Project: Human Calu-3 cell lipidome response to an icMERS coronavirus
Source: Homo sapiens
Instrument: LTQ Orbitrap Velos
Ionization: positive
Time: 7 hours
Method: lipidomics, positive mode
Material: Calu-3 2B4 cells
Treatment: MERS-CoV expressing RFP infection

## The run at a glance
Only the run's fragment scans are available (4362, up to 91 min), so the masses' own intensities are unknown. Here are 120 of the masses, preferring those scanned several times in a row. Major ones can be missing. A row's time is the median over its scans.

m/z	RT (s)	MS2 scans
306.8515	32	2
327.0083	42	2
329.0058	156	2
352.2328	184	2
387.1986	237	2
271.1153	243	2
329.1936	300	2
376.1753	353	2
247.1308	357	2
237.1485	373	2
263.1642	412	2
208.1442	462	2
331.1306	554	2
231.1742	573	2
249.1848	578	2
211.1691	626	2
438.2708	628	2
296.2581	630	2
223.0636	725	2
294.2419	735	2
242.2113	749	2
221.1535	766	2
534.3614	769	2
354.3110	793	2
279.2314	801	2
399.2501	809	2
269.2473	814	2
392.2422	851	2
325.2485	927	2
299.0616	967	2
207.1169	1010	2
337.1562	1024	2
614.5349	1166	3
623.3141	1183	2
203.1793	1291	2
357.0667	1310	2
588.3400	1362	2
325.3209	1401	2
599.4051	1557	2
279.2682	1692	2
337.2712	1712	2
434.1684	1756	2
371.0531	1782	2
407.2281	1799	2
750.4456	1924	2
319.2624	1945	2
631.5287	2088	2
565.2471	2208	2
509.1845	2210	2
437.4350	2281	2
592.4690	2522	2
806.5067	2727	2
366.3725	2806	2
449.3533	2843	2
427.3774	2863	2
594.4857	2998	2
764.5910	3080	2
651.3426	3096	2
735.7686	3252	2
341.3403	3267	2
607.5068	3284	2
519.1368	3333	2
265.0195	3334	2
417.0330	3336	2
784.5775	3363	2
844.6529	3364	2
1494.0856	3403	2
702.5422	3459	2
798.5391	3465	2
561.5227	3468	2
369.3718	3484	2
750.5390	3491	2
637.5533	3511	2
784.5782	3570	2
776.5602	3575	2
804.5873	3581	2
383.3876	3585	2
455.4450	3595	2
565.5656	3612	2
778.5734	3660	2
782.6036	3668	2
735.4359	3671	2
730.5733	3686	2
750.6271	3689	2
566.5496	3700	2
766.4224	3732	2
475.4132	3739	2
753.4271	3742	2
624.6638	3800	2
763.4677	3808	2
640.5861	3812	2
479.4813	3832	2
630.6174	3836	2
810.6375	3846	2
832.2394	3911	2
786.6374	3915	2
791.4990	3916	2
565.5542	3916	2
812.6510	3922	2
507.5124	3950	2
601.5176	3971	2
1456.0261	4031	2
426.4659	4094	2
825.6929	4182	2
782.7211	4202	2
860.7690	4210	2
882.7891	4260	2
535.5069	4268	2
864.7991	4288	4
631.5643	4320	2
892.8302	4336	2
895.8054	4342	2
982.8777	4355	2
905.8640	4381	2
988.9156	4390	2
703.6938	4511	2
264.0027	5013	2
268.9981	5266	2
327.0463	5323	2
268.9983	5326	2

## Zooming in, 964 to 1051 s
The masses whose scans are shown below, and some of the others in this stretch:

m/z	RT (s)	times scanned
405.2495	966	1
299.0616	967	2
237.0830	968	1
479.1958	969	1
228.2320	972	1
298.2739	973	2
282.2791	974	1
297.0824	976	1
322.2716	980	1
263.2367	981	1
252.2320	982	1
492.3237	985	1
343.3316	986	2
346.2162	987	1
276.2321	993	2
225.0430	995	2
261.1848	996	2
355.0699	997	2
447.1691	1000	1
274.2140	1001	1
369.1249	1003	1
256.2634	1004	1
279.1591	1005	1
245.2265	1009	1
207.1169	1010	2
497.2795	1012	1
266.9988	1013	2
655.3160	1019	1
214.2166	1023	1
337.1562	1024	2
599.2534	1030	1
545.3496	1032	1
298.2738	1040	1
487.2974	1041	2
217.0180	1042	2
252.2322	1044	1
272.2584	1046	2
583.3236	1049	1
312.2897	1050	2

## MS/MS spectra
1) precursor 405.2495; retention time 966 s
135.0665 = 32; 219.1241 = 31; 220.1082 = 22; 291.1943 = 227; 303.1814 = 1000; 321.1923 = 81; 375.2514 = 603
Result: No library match. Ranked ion formulas (unconfirmed): C21H33N4O4+ 0.15.

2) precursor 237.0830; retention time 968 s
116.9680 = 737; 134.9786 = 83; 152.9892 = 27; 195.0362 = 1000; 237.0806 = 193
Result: Reads as inorganic or metal-containing ion. Estimated probability 0.93.

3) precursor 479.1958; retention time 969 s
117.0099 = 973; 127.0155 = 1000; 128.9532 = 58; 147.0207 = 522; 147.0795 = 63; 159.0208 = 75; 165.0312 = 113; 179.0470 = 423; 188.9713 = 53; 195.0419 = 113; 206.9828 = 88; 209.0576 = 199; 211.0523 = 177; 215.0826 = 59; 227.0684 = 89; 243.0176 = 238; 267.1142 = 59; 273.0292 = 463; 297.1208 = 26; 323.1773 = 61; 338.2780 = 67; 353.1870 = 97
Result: C21H37O8P2+; most likely C21H36O8P2 as [M+H]+. No structure assigned. Estimated probability 0.80.
Assigned peaks: m/z 127.0155 C2H8O4P+; m/z 147.0207 C5H8O3P+; m/z 147.0795 C10H11O+; m/z 159.0208 C6H8O3P+; m/z 165.0312 C5H10O4P+; m/z 179.0470 C6H12O4P+; m/z 188.9713 C2H7O6P2+; m/z 195.0419 C6H12O5P+; m/z 209.0576 C7H14O5P+; m/z 211.0523 C10H12O3P+; m/z 215.0826 C10H16O3P+; m/z 243.0176 C6H13O6P2+; m/z 267.1142 C14H20O3P+; m/z 273.0292 C7H15O7P2+; m/z 323.1773 C18H28O3P+ loss of C3H9O5P; m/z 353.1870 C19H30O4P+ loss of C2H7O4P
Chance of each structure for C21H36O8P2 [M+H]+: COP(=O)(OC)OCC1(CO)COP(Oc2ccc(C(C)(C)C)cc2C(C)(C)C)OC1 (in silico), p=0.13; something else, p=0.87

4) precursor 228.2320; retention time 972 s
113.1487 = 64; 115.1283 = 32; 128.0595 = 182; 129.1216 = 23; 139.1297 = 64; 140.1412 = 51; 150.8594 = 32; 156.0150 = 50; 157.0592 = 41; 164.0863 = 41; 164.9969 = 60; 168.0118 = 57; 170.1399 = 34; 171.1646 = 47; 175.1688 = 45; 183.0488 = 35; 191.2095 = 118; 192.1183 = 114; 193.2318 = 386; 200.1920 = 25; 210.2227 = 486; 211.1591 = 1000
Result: Best ion formula, uncertain: C14H30NO+. Some main peaks are unassigned, so the spectrum may be mixed.

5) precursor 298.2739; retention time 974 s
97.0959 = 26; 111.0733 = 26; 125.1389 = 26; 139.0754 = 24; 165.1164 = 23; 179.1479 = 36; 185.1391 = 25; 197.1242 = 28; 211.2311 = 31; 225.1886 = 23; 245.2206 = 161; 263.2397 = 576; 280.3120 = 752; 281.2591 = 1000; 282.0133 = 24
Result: Best ion formula, uncertain: C18H36NO2+. Some main peaks are unassigned, so the spectrum may be mixed.

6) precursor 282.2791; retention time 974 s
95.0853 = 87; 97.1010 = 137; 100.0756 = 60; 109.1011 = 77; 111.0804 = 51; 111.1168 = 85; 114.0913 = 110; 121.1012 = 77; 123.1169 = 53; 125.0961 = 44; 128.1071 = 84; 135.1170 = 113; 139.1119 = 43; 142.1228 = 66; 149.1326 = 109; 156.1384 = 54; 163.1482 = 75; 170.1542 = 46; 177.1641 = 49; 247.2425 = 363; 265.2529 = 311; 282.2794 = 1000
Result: Tentatively the lipid FA 18:1 amide (C18H35NO, [M+H]+). Estimated probability 0.61.
Assigned peaks: m/z 95.0853 C7H11+ loss of C11H25NO; m/z 97.1010 C7H13+ loss of C11H23NO; m/z 100.0756 C5H10NO+ loss of C13H26; m/z 109.1011 C8H13+ loss of C10H23NO; m/z 111.0804 C7H11O+ loss of C11H25N; m/z 111.1168 C8H15+ loss of C10H21NO; m/z 114.0913 C6H12NO+ loss of C12H24; m/z 121.1012 C9H13+; m/z 123.1169 C9H15+ loss of C9H21NO; m/z 125.0961 C8H13O+ loss of C10H23N; m/z 128.1071 C7H14NO+ loss of C11H22; m/z 135.1170 C10H15+; m/z 139.1119 C9H15O+ loss of C9H21N; m/z 142.1228 C8H16NO+ loss of C10H20; m/z 149.1326 C11H17+; m/z 156.1384 C9H18NO+ loss of C9H18; m/z 170.1542 C10H20NO+ loss of C8H16; m/z 247.2425 C18H31+ loss of H2O + NH3; m/z 265.2529 C18H33O+ loss of NH3; m/z 282.2794 C18H36NO+ (precursor)

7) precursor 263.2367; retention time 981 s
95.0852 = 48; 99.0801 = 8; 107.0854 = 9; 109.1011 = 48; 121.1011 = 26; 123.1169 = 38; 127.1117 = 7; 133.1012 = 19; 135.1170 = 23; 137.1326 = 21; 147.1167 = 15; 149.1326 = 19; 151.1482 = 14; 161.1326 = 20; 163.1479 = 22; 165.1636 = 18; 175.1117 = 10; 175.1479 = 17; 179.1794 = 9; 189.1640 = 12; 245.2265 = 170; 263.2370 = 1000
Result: Probably FA 18:2, C18H32O2, as [M+H-H2O]+. Estimated probability 0.72.
Assigned peaks: m/z 95.0852 C7H11+ loss of C11H20O; m/z 99.0801 C6H11O+ loss of C12H20; m/z 107.0854 C8H11+ loss of C10H20O; m/z 109.1011 C8H13+ loss of C10H18O; m/z 121.1011 C9H13+ loss of C9H18O; m/z 123.1169 C9H15+ loss of C9H16O; m/z 127.1117 C8H15O+ loss of C10H16; m/z 133.1012 C10H13+ loss of C8H18O; m/z 135.1170 C10H15+ loss of C8H16O; m/z 137.1326 C10H17+ loss of C8H14O; m/z 147.1167 C11H15+ loss of C7H16O; m/z 149.1326 C11H17+ loss of C7H14O; m/z 151.1482 C11H19+ loss of C7H12O; m/z 161.1326 C12H17+ loss of C6H14O; m/z 163.1479 C12H19+ loss of C6H12O; m/z 165.1636 C12H21+ loss of C6H10O; m/z 175.1479 C13H19+ loss of C5H12O; m/z 179.1794 C13H23+ loss of C5H8O; m/z 189.1640 C14H21+ loss of C4H10O; m/z 245.2265 C18H29+ loss of H2O; m/z 263.2370 C18H31O+ (precursor)

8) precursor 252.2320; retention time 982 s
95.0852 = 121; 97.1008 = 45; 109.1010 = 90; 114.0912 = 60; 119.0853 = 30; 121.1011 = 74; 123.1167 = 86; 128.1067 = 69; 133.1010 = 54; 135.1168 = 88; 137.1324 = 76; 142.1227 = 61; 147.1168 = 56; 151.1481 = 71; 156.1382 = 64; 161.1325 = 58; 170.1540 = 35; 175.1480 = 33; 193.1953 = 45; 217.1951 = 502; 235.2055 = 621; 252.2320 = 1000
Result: C16H30NO+; most likely C16H29NO as [M+H]+. No structure assigned. Estimated probability 0.85.
Assigned peaks: m/z 95.0852 C7H11+ loss of C9H19NO; m/z 97.1008 C7H13+ loss of C9H17NO; m/z 109.1010 C8H13+ loss of C8H17NO; m/z 114.0912 C6H12NO+ loss of C10H18; m/z 119.0853 C9H11+; m/z 121.1011 C9H13+ loss of C7H17NO; m/z 123.1167 C9H15+ loss of C7H15NO; m/z 128.1067 C7H14NO+ loss of C9H16; m/z 133.1010 C10H13+; m/z 135.1168 C10H15+ loss of C6H15NO; m/z 137.1324 C10H17+ loss of C6H13NO; m/z 142.1227 C8H16NO+ loss of C8H14; m/z 151.1481 C11H19+ loss of C5H11NO; m/z 156.1382 C9H18NO+ loss of C7H12; m/z 170.1540 C10H20NO+ loss of C6H10; m/z 175.1480 C13H19+; m/z 193.1953 C14H25+ loss of C2H5NO; m/z 217.1951 C16H25+ loss of H2O + NH3; m/z 235.2055 C16H27O+ loss of NH3; m/z 252.2320 C16H30NO+ (precursor)

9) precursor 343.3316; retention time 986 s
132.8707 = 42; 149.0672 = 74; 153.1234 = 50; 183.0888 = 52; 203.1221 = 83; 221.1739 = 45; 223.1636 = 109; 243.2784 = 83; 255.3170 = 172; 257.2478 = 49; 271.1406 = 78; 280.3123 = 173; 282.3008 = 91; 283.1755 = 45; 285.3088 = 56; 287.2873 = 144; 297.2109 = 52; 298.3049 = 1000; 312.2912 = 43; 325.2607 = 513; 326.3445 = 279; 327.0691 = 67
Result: Best ion formula, uncertain: C20H43N2O2+. A better scan would help confirm this. Some main peaks are unassigned, so the spectrum may be mixed.

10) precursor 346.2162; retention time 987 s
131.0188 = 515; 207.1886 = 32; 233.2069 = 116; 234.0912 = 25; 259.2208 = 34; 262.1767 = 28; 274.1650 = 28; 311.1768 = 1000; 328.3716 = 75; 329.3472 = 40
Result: Best ion formula, uncertain: C24H28NO+. A better scan would help confirm this.

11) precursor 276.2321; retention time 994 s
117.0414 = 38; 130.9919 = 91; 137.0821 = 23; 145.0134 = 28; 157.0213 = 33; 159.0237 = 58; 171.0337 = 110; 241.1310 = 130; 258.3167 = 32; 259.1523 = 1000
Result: The ion is C18H30NO+. A better scan would help confirm this. Some main peaks are unassigned, so the spectrum may be mixed.

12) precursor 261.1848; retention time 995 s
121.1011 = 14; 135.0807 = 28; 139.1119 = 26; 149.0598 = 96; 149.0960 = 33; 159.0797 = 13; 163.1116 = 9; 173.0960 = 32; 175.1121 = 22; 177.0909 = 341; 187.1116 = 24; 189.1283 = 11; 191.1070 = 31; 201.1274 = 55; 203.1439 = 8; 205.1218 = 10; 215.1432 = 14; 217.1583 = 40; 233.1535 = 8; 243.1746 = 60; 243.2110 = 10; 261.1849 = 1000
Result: C17H25O2+; most likely C17H24O2 as [M+H]+. No structure assigned. Estimated probability 0.84.
Assigned peaks: m/z 121.1011 C9H13+ loss of C8H12O2; m/z 135.0807 C9H11O+ loss of C8H14O; m/z 139.1119 C9H15O+ loss of C8H10O; m/z 149.0598 C9H9O2+ loss of C8H16; m/z 149.0960 C10H13O+ loss of C7H12O; m/z 173.0960 C12H13O+ loss of C5H12O; m/z 175.1121 C12H15O+ loss of C5H10O; m/z 177.0909 C11H13O2+ loss of C6H12; m/z 187.1116 C13H15O+ loss of C4H10O; m/z 191.1070 C12H15O2+ loss of C5H10; m/z 201.1274 C14H17O+ loss of C3H8O; m/z 215.1432 C15H19O+ loss of C2H6O; m/z 217.1583 C15H21O+ loss of C2H4O; m/z 243.1746 C17H23O+ loss of H2O; m/z 261.1849 C17H25O2+ (precursor)

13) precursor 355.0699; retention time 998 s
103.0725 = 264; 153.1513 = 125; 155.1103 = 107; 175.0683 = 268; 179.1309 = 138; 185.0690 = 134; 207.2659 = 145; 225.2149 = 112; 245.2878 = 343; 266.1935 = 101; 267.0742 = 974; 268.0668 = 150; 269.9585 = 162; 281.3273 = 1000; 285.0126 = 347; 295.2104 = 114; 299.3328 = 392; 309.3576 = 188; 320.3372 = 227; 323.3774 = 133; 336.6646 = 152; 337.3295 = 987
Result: Reads as siloxane background ion. A better scan would help confirm this. Estimated probability 0.93.

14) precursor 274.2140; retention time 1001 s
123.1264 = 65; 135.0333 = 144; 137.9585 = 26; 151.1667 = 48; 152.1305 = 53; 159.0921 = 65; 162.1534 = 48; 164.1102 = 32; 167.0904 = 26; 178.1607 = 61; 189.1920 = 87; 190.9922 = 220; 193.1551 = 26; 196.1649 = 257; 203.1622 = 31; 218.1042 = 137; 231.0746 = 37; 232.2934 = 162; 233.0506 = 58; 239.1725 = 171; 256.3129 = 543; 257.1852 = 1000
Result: The ion is C16H29NNaO+. This ion alone may not settle the call.

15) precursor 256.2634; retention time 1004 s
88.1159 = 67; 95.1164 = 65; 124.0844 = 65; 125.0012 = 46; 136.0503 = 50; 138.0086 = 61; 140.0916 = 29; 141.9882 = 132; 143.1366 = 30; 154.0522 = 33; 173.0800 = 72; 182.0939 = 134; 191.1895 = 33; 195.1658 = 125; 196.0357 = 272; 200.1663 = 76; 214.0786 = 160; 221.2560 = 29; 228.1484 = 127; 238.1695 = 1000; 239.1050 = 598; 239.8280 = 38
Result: Best ion formula, uncertain: C16H34NO+.

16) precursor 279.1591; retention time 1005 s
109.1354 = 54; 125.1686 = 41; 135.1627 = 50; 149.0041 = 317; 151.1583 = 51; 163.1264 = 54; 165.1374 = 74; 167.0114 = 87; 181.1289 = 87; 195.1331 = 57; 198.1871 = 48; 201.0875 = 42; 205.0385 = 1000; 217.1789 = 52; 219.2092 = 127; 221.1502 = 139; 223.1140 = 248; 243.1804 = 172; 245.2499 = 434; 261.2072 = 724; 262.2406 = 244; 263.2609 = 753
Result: The ion is C16H23O4+. A better scan would help confirm this. Some main peaks are unassigned, so the spectrum may be mixed.

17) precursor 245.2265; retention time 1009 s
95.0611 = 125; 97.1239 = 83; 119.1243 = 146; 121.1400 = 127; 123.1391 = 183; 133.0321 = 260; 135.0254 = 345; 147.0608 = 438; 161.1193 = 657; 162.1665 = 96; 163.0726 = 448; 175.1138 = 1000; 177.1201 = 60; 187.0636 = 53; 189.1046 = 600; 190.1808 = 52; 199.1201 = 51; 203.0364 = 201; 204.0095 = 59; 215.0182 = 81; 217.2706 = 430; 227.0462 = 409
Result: Best ion formula, uncertain: C18H29+. A better scan would help confirm this. Some main peaks are unassigned, so the spectrum may be mixed.

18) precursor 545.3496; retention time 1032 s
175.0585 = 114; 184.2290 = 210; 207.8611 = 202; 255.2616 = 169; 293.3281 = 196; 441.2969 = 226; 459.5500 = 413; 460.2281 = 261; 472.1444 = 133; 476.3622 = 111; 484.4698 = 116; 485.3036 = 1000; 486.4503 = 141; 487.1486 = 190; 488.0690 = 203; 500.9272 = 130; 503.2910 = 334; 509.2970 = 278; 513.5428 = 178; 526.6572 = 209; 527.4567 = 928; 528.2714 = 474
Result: Best ion formula, uncertain: C31H50N2O4P+. This ion alone may not settle the call. Some main peaks are unassigned, so the spectrum may be mixed.

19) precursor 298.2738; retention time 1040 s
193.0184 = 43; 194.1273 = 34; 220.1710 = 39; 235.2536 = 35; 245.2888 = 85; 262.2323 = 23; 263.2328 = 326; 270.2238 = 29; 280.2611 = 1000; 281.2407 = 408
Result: The ion is C18H36NO2+.

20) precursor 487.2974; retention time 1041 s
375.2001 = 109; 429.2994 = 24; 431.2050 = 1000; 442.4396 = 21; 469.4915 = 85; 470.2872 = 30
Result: The ion is C29H44O4P+. A better scan would help confirm this. Some main peaks are unassigned, so the spectrum may be mixed.

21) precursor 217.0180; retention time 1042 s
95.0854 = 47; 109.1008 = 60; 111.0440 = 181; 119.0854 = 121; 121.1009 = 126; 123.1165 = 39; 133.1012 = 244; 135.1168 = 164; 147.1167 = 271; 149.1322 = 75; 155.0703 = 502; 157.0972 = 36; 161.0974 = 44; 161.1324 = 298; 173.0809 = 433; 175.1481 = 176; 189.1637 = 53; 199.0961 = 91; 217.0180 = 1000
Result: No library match. Formula: undetermined. Small ions: 111.0440 C6H7O2+.

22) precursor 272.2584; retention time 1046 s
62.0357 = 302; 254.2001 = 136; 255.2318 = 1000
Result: The ion is C16H34NO2+. Estimated probability 0.99.
Assigned peaks: m/z 255.2318 C16H31O2+ loss of NH3

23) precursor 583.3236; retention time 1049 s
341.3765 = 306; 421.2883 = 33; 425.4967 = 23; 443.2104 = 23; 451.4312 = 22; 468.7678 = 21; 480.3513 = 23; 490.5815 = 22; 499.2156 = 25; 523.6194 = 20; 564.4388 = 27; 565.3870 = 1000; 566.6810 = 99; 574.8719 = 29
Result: Best ion formula, uncertain: C32H48NaO8+. Some main peaks are unassigned, so the spectrum may be mixed.

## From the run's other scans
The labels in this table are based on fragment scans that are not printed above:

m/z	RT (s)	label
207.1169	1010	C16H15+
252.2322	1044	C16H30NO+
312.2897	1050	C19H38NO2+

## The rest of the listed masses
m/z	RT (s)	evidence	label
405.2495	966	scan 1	no label
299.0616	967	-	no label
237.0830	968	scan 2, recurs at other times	probably an inorganic or metal-containing ion (perhaps background, or a peak's tail)
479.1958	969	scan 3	probably C21H36O8P2 [M+H]+
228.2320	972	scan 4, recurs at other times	tentatively C14H30NO+ (the spectrum may be mixed) (perhaps background, or a peak's tail)
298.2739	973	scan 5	tentatively C18H36NO2+ (the spectrum may be mixed)
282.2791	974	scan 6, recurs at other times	tentatively FA 18:1 amide, C18H35NO [M+H]+, usually a lab contaminant (perhaps background, or a peak's tail)
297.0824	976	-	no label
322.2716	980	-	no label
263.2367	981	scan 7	likely FA 18:2, C18H32O2 [M+H-H2O]+
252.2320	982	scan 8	probably C16H29NO [M+H]+
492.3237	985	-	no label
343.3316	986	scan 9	tentatively C20H43N2O2+ (the spectrum may be mixed)
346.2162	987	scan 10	tentatively C24H28NO+
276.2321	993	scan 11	probably C18H30NO+ (the spectrum may be mixed)
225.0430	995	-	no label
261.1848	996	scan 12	probably C17H24O2 [M+H]+
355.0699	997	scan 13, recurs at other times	probably a siloxane background ion (perhaps background, or a peak's tail)
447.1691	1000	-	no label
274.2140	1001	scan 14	probably C16H29NNaO+
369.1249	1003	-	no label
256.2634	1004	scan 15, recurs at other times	tentatively C16H34NO+ (perhaps background, or a peak's tail)
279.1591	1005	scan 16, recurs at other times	probably C16H23O4+ (the spectrum may be mixed) (perhaps background, or a peak's tail)
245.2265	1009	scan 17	tentatively C18H29+ (the spectrum may be mixed)
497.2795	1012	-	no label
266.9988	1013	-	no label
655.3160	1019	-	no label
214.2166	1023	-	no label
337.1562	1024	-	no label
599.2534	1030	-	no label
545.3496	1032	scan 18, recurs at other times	tentatively C31H50N2O4P+ (the spectrum may be mixed) (perhaps background, or a peak's tail)
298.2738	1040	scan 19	probably C18H36NO2+
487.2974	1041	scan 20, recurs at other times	probably C29H44O4P+ (the spectrum may be mixed) (perhaps background, or a peak's tail)
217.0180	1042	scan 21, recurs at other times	no label (perhaps background, or a peak's tail)
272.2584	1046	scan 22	C16H34NO2+
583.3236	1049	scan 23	tentatively C32H48NaO8+ (the spectrum may be mixed)